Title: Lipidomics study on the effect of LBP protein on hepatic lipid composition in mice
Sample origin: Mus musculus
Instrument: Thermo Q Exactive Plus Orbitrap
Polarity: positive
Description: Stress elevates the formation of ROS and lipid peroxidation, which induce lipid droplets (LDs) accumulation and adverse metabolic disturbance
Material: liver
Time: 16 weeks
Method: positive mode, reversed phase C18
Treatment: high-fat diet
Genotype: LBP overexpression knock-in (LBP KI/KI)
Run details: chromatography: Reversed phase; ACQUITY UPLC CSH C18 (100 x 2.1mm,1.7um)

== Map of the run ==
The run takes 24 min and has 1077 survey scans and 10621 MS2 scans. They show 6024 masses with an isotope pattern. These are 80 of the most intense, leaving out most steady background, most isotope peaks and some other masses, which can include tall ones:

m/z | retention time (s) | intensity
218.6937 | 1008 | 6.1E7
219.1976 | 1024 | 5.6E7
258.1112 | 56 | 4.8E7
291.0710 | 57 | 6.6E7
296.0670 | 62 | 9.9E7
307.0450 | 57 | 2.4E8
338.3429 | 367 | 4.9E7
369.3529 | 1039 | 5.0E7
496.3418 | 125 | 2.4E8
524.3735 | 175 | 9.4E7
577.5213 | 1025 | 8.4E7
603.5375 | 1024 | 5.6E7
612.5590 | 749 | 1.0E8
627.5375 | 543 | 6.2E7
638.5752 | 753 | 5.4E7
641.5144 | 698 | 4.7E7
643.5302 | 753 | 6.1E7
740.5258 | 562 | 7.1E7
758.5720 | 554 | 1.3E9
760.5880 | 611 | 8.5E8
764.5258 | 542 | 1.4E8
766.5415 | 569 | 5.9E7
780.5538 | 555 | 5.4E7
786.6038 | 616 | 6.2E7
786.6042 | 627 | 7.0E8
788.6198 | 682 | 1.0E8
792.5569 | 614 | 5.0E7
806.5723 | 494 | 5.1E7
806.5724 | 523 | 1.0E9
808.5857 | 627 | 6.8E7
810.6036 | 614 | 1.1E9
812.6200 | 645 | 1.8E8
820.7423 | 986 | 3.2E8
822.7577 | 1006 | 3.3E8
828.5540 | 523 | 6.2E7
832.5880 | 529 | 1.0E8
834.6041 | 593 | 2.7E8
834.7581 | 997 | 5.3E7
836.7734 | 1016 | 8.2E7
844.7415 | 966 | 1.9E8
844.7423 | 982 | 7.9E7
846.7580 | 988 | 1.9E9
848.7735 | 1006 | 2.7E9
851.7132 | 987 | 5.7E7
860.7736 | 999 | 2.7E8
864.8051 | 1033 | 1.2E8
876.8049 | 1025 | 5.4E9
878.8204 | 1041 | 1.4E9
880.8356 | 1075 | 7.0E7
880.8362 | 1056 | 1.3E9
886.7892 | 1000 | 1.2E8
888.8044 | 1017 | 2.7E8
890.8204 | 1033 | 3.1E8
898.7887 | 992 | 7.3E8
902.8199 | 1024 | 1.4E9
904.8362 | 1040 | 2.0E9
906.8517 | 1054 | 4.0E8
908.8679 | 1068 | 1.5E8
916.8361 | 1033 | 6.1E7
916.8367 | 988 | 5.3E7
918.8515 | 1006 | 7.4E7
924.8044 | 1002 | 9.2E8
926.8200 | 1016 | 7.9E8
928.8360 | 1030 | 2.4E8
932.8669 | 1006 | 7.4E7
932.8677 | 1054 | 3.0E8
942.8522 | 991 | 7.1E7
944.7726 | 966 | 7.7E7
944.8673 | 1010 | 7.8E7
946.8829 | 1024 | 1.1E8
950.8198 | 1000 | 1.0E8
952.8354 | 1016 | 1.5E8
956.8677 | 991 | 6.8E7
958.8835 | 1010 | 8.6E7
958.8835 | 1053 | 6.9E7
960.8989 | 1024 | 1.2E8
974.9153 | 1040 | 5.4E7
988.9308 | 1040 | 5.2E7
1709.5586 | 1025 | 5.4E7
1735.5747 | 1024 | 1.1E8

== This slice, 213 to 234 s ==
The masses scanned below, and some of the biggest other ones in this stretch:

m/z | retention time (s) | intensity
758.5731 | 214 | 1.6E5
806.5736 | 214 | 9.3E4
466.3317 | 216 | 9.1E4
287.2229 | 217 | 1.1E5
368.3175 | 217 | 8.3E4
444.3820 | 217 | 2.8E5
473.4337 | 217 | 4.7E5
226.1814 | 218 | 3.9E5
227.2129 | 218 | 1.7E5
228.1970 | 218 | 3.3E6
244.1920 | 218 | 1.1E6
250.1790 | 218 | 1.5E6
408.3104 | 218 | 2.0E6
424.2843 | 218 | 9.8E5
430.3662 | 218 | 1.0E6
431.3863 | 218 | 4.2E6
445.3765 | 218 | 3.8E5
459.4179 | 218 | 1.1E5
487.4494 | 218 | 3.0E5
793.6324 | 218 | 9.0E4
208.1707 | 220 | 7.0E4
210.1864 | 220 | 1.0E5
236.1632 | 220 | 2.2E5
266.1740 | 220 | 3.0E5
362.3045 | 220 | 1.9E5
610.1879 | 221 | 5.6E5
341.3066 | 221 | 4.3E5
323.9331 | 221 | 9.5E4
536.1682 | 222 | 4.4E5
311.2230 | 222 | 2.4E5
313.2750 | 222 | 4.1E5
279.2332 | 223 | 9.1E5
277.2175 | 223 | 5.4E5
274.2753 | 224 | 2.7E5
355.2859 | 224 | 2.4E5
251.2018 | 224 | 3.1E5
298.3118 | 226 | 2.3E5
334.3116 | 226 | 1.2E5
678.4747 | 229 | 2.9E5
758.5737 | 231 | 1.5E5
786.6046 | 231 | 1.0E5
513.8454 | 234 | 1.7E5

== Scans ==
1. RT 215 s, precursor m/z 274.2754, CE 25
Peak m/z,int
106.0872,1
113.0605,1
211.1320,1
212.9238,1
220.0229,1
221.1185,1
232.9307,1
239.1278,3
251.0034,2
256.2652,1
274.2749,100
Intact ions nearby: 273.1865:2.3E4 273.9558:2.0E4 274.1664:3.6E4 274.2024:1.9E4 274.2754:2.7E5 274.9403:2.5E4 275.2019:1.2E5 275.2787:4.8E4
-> Ion formula probably C16H36NO2+.

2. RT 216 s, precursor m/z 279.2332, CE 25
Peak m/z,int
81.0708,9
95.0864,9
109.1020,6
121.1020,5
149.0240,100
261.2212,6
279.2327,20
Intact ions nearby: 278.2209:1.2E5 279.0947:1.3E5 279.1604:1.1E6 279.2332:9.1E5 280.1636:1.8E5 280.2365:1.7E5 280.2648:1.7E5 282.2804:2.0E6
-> The ion is C18H31O2+. Much of the strong signal is not assigned to this ion. The spectrum may be mixed.

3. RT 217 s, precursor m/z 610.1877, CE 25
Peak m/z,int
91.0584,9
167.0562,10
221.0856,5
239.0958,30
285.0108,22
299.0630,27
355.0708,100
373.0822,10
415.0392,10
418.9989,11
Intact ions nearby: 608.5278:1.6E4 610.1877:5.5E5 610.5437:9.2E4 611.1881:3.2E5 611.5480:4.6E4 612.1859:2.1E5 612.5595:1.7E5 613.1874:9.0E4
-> Likely siloxane background ion. (p = 0.95)

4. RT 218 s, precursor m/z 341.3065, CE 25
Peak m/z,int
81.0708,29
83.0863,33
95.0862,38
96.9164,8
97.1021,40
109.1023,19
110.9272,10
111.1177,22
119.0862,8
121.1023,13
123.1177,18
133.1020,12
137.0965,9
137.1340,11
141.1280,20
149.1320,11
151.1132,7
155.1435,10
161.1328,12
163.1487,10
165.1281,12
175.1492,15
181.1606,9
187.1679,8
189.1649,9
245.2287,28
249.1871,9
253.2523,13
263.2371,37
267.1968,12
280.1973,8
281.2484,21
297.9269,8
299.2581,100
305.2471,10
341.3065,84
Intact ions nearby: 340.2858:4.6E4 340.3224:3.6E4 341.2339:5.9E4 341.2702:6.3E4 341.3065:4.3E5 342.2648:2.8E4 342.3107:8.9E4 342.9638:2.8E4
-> Ion C21H41O3+, likely [M+H]+ of C21H40O3; structure open. (p = 0.83).
Peak assignments:
- 341.3065 = C21H41O3+ (precursor)
- 245.2287 = C18H29+
- 181.1606 = C12H21O+
- 175.1492 = C13H19+
- 165.1281 = C11H17O+
- 163.1487 = C12H19+
- 155.1435 = C10H19O+
- 151.1132 = C10H15O+
- 141.1280 = C9H17O+
- 137.1340 = C10H17+
- 137.0965 = C9H13O+
- 133.1020 = C10H13+
- 123.1177 = C9H15+
- 119.0862 = C9H11+
- 111.1177 = C8H15+
- 109.1023 = C8H13+
- 97.1021 = C7H13+
- 95.0862 = C7H11+
- 83.0863 = C6H11+
- 81.0708 = C6H9+

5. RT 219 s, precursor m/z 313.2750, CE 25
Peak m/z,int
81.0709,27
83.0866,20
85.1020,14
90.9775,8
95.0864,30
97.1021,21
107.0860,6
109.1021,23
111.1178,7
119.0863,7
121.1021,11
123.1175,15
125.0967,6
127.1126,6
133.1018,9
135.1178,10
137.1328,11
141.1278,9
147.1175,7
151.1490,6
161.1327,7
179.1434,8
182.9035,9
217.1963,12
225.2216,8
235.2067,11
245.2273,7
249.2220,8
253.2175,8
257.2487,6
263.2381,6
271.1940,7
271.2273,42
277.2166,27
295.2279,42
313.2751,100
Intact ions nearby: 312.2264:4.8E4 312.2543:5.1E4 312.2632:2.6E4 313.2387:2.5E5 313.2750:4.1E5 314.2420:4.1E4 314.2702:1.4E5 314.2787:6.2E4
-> The ion is C19H37O3+. (p = 0.99).
Peak assignments:
- 313.2751 = C19H37O3+ (precursor)
- 263.2381 = C18H31O+
- 257.2487 = C16H33O2+ (loss of C3H4O)
- 253.2175 = C16H29O2+ (loss of C3H8O)
- 235.2067 = C16H27O+
- 217.1963 = C16H25+
- 151.1490 = C11H19+
- 147.1175 = C11H15+
- 141.1278 = C9H17O+
- 137.1328 = C10H17+
- 135.1178 = C10H15+
- 133.1018 = C10H13+
- 127.1126 = C8H15O+
- 125.0967 = C8H13O+
- 123.1175 = C9H15+
- 119.0863 = C9H11+
- 111.1178 = C8H15+
- 109.1021 = C8H13+
- 107.0860 = C8H11+
- 97.1021 = C7H13+
- 95.0864 = C7H11+
- 85.1020 = C6H13+
- 83.0866 = C6H11+
- 81.0709 = C6H9+

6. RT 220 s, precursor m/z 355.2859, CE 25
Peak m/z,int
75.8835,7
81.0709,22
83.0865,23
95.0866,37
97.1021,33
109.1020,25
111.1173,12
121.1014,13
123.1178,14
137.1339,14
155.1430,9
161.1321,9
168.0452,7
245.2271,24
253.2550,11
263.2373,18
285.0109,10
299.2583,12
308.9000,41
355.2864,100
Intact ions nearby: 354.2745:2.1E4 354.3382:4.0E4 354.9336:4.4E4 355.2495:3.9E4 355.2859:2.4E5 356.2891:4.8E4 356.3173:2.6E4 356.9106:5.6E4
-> The ion is C21H39O4+. (p = 0.99).
Peak assignments:
- 355.2864 = C21H39O4+ (precursor)
- 253.2550 = C17H33O+
- 137.1339 = C10H17+
- 123.1178 = C9H15+
- 111.1173 = C8H15+
- 109.1020 = C8H13+
- 97.1021 = C7H13+
- 95.0866 = C7H11+
- 83.0865 = C6H11+
- 81.0709 = C6H9+

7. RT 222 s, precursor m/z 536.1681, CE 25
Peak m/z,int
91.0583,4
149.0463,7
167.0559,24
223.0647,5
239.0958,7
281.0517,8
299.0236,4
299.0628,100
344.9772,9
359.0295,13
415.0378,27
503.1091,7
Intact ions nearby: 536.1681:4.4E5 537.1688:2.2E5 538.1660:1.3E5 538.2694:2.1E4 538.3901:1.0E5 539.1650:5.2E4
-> Likely siloxane background ion. (p = 0.95)

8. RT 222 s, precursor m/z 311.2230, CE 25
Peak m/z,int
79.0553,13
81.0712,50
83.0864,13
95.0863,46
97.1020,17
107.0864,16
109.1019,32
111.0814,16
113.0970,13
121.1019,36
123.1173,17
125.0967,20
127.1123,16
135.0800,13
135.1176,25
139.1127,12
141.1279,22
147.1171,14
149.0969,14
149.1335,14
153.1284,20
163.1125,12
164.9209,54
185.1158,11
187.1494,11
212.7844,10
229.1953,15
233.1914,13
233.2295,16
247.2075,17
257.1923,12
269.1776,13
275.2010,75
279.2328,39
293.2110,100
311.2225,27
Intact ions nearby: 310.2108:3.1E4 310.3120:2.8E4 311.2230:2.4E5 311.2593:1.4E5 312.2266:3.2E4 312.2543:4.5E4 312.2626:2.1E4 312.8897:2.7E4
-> The ion is C18H31O4+. (p = 1.00).
Peak assignments:
- 311.2225 = C18H31O4+ (precursor)
- 269.1776 = C15H25O4+ (loss of C3H6)
- 257.1923 = C18H25O+ (loss of 3 H2O)
- 247.2075 = C17H27O+ (loss of CH2O2 + H2O)
- 233.1914 = C16H25O+ (loss of C2H6O3)
- 163.1125 = C11H15O+
- 153.1284 = C10H17O+
- 149.1335 = C11H17+
- 149.0969 = C10H13O+
- 147.1171 = C11H15+
- 141.1279 = C9H17O+
- 139.1127 = C9H15O+
- 135.1176 = C10H15+
- 127.1123 = C8H15O+
- 125.0967 = C8H13O+
- 123.1173 = C9H15+
- 113.0970 = C7H13O+
- 111.0814 = C7H11O+
- 109.1019 = C8H13+
- 107.0864 = C8H11+
- 97.1020 = C7H13+
- 95.0863 = C7H11+
- 83.0864 = C6H11+
- 81.0712 = C6H9+
- 79.0553 = C6H7+

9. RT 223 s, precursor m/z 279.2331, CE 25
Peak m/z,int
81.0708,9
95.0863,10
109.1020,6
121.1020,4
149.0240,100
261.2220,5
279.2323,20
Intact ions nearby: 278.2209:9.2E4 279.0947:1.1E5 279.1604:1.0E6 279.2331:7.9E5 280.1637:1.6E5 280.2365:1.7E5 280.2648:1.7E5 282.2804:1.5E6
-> The ion is C18H31O2+. Much of the strong signal is not assigned to this ion. The spectrum may be mixed.

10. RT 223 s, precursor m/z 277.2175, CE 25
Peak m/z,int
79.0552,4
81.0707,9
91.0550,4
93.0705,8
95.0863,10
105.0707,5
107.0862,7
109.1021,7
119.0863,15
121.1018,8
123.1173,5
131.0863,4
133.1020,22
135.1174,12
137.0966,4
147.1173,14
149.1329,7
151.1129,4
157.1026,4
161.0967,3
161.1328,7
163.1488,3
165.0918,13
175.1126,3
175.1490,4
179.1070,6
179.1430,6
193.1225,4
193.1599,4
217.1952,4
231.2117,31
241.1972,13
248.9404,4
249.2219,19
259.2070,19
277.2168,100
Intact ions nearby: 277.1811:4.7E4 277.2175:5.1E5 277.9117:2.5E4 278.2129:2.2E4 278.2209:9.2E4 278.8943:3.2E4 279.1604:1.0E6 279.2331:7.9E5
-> Neutral losses: H2O to 259.2070, 2 H2O to 241.1972, CH2O2 to 231.2117. Low-mass fragments fit 151.1129 C10H15O+, 135.1174 C10H15+, 133.1020 C10H13+, 131.0863 C10H11+, 123.1173 C9H15+, 119.0863 C9H11+, 109.1021 C8H13+, 107.0862 C8H11+, 105.0707 C8H9+, 95.0863 C7H11+, 93.0705 C7H9+, 91.0550 C7H7+, 81.0707 C6H9+, 79.0552 C6H7+. No formula scored well. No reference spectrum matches.

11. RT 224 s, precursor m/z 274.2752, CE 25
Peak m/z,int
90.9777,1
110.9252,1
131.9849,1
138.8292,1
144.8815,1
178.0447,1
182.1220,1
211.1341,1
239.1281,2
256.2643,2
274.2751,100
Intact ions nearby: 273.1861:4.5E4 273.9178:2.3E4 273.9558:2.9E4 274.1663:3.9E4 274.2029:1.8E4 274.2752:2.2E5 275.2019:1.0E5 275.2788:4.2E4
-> Ion formula probably C16H36NO2+.

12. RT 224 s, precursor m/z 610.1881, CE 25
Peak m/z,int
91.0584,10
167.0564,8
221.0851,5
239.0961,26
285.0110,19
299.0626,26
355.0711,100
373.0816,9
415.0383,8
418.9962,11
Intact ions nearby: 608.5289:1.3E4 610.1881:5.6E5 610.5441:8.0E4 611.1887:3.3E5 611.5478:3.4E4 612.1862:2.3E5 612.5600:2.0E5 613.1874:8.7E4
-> Likely siloxane background ion. (p = 0.95)

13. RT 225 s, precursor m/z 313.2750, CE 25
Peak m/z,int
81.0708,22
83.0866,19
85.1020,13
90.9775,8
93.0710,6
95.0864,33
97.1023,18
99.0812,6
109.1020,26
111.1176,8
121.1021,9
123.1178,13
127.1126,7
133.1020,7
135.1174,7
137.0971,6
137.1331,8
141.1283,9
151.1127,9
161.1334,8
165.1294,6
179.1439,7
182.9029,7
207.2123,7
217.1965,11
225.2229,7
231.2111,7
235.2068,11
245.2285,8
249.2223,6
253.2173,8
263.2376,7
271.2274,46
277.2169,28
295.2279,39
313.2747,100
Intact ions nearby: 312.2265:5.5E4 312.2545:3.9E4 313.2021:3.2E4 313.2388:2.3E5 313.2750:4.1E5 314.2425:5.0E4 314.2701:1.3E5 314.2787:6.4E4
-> The ion is C19H37O3+. Possibly formed in the source. (p = 0.99).
Peak assignments:
- 313.2747 = C19H37O3+ (precursor)
- 253.2173 = C16H29O2+ (loss of C3H8O)
- 245.2285 = C18H29+
- 235.2068 = C16H27O+
- 225.2229 = C15H29O+ (loss of C4H8O2)
- 217.1965 = C16H25+
- 207.2123 = C15H27+
- 165.1294 = C11H17O+
- 161.1334 = C12H17+
- 151.1127 = C10H15O+
- 141.1283 = C9H17O+
- 137.1331 = C10H17+
- 137.0971 = C9H13O+
- 135.1174 = C10H15+
- 133.1020 = C10H13+
- 127.1126 = C8H15O+
- 123.1178 = C9H15+
- 111.1176 = C8H15+
- 109.1020 = C8H13+
- 99.0812 = C6H11O+
- 97.1023 = C7H13+
- 95.0864 = C7H11+
- 93.0710 = C7H9+
- 85.1020 = C6H13+
- 83.0866 = C6H11+
- 81.0708 = C6H9+

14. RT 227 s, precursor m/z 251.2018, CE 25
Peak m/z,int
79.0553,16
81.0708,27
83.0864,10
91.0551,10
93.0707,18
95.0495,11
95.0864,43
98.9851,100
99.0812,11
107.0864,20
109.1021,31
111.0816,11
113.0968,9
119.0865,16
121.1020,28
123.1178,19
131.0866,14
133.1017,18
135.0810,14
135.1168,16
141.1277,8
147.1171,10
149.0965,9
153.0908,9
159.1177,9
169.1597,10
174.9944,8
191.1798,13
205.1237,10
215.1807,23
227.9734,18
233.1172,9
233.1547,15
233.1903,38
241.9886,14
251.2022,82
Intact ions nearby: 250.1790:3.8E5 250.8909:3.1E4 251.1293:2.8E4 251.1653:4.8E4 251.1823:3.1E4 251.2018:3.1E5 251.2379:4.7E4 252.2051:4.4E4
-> The ion is C16H27O2+. (p = 1.00).
Peak assignments:
- 251.2022 = C16H27O2+ (precursor)
- 215.1807 = C16H23+ (loss of 2 H2O)
- 169.1597 = C11H21O+ (loss of C5H6O)
- 149.0965 = C10H13O+
- 147.1171 = C11H15+
- 141.1277 = C9H17O+
- 135.0810 = C9H11O+
- 133.1017 = C10H13+
- 131.0866 = C10H11+
- 123.1178 = C9H15+
- 119.0865 = C9H11+
- 113.0968 = C7H13O+
- 111.0816 = C7H11O+
- 109.1021 = C8H13+
- 107.0864 = C8H11+
- 99.0812 = C6H11O+
- 95.0864 = C7H11+
- 95.0495 = C6H7O+
- 93.0707 = C7H9+
- 91.0551 = C7H7+
- 83.0864 = C6H11+
- 81.0708 = C6H9+
- 79.0553 = C6H7+

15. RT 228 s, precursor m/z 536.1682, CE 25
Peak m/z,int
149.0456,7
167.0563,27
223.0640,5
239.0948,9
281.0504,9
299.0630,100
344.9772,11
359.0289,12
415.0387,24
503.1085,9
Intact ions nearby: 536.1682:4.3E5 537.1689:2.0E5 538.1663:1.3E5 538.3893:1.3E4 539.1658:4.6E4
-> Likely siloxane background ion. (p = 0.95)

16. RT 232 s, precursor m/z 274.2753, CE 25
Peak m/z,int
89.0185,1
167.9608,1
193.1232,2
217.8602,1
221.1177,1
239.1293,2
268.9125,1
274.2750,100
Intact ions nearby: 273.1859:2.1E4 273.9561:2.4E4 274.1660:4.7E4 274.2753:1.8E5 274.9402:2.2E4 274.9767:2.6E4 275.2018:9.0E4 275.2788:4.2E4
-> Ion formula probably C16H36NO2+.

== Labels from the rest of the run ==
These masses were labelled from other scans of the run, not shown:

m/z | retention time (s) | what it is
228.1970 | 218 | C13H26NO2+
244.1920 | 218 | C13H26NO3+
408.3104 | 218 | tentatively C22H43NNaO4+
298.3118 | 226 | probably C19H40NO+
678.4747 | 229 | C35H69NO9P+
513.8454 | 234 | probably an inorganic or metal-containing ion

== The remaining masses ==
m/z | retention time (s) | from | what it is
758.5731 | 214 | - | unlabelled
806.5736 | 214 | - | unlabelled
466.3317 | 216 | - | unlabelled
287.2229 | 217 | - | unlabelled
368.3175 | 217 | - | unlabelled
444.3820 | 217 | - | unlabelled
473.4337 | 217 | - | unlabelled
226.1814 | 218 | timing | probably [M+H-H2O]+ of the molecule that gives 244.1920 (C13H25NO3)
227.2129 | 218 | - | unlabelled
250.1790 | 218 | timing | probably [M+Na]+ of the molecule that gives 228.1970 (C13H25NO2)
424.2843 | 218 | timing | probably [M+K]+ of the molecule that gives 408.3104 (tentatively C22H43NO4)
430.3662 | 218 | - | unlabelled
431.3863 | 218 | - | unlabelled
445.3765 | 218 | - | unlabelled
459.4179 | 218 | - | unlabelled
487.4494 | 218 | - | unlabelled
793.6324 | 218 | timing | probably [2M+Na]+ of the molecule that gives 408.3104 (tentatively C22H43NO4)
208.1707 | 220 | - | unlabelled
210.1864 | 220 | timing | probably [M+H-H2O]+ of the molecule that gives 228.1970 (C13H25NO2)
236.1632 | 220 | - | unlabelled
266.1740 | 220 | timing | probably [M+Na]+ of the molecule that gives 244.1920 (C13H25NO3)
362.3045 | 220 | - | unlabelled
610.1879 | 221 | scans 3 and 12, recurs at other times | probably a siloxane background ion (perhaps background, or a peak's tail)
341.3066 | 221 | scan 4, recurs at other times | probably C21H40O3 [M+H]+ (perhaps background, or a peak's tail)
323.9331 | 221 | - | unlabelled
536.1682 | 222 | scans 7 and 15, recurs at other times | probably a siloxane background ion (perhaps background, or a peak's tail)
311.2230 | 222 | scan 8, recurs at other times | C18H31O4+ (perhaps background, or a peak's tail)
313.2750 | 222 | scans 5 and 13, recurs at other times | C19H37O3+ (perhaps background, or a peak's tail)
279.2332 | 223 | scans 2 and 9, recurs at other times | probably C18H31O2+ (the spectrum may be mixed) (perhaps background, or a peak's tail)
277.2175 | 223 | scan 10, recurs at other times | unlabelled (perhaps background, or a peak's tail)
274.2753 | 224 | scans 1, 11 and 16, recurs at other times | tentatively C16H36NO2+ (perhaps background, or a peak's tail)
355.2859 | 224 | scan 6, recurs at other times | C21H39O4+ (perhaps background, or a peak's tail)
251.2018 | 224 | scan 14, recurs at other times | C16H27O2+ (perhaps background, or a peak's tail)
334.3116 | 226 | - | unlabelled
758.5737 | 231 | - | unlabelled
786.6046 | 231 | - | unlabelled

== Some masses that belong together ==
- At 218 s, 3 masses probably come from one molecule, C13H25NO2: 228.1970 [M+H]+, 250.1790 [M+Na]+ and 210.1864 [M+H-H2O]+.
- At 218 s, 3 masses probably come from one molecule, C22H43NO4: 408.3104 [M+Na]+, 424.2843 [M+K]+ and 793.6324 [2M+Na]+.
- At 218 s, 3 masses probably come from one molecule, C13H25NO3: 244.1920 [M+H]+, 266.1740 [M+Na]+ and 226.1814 [M+H-H2O]+.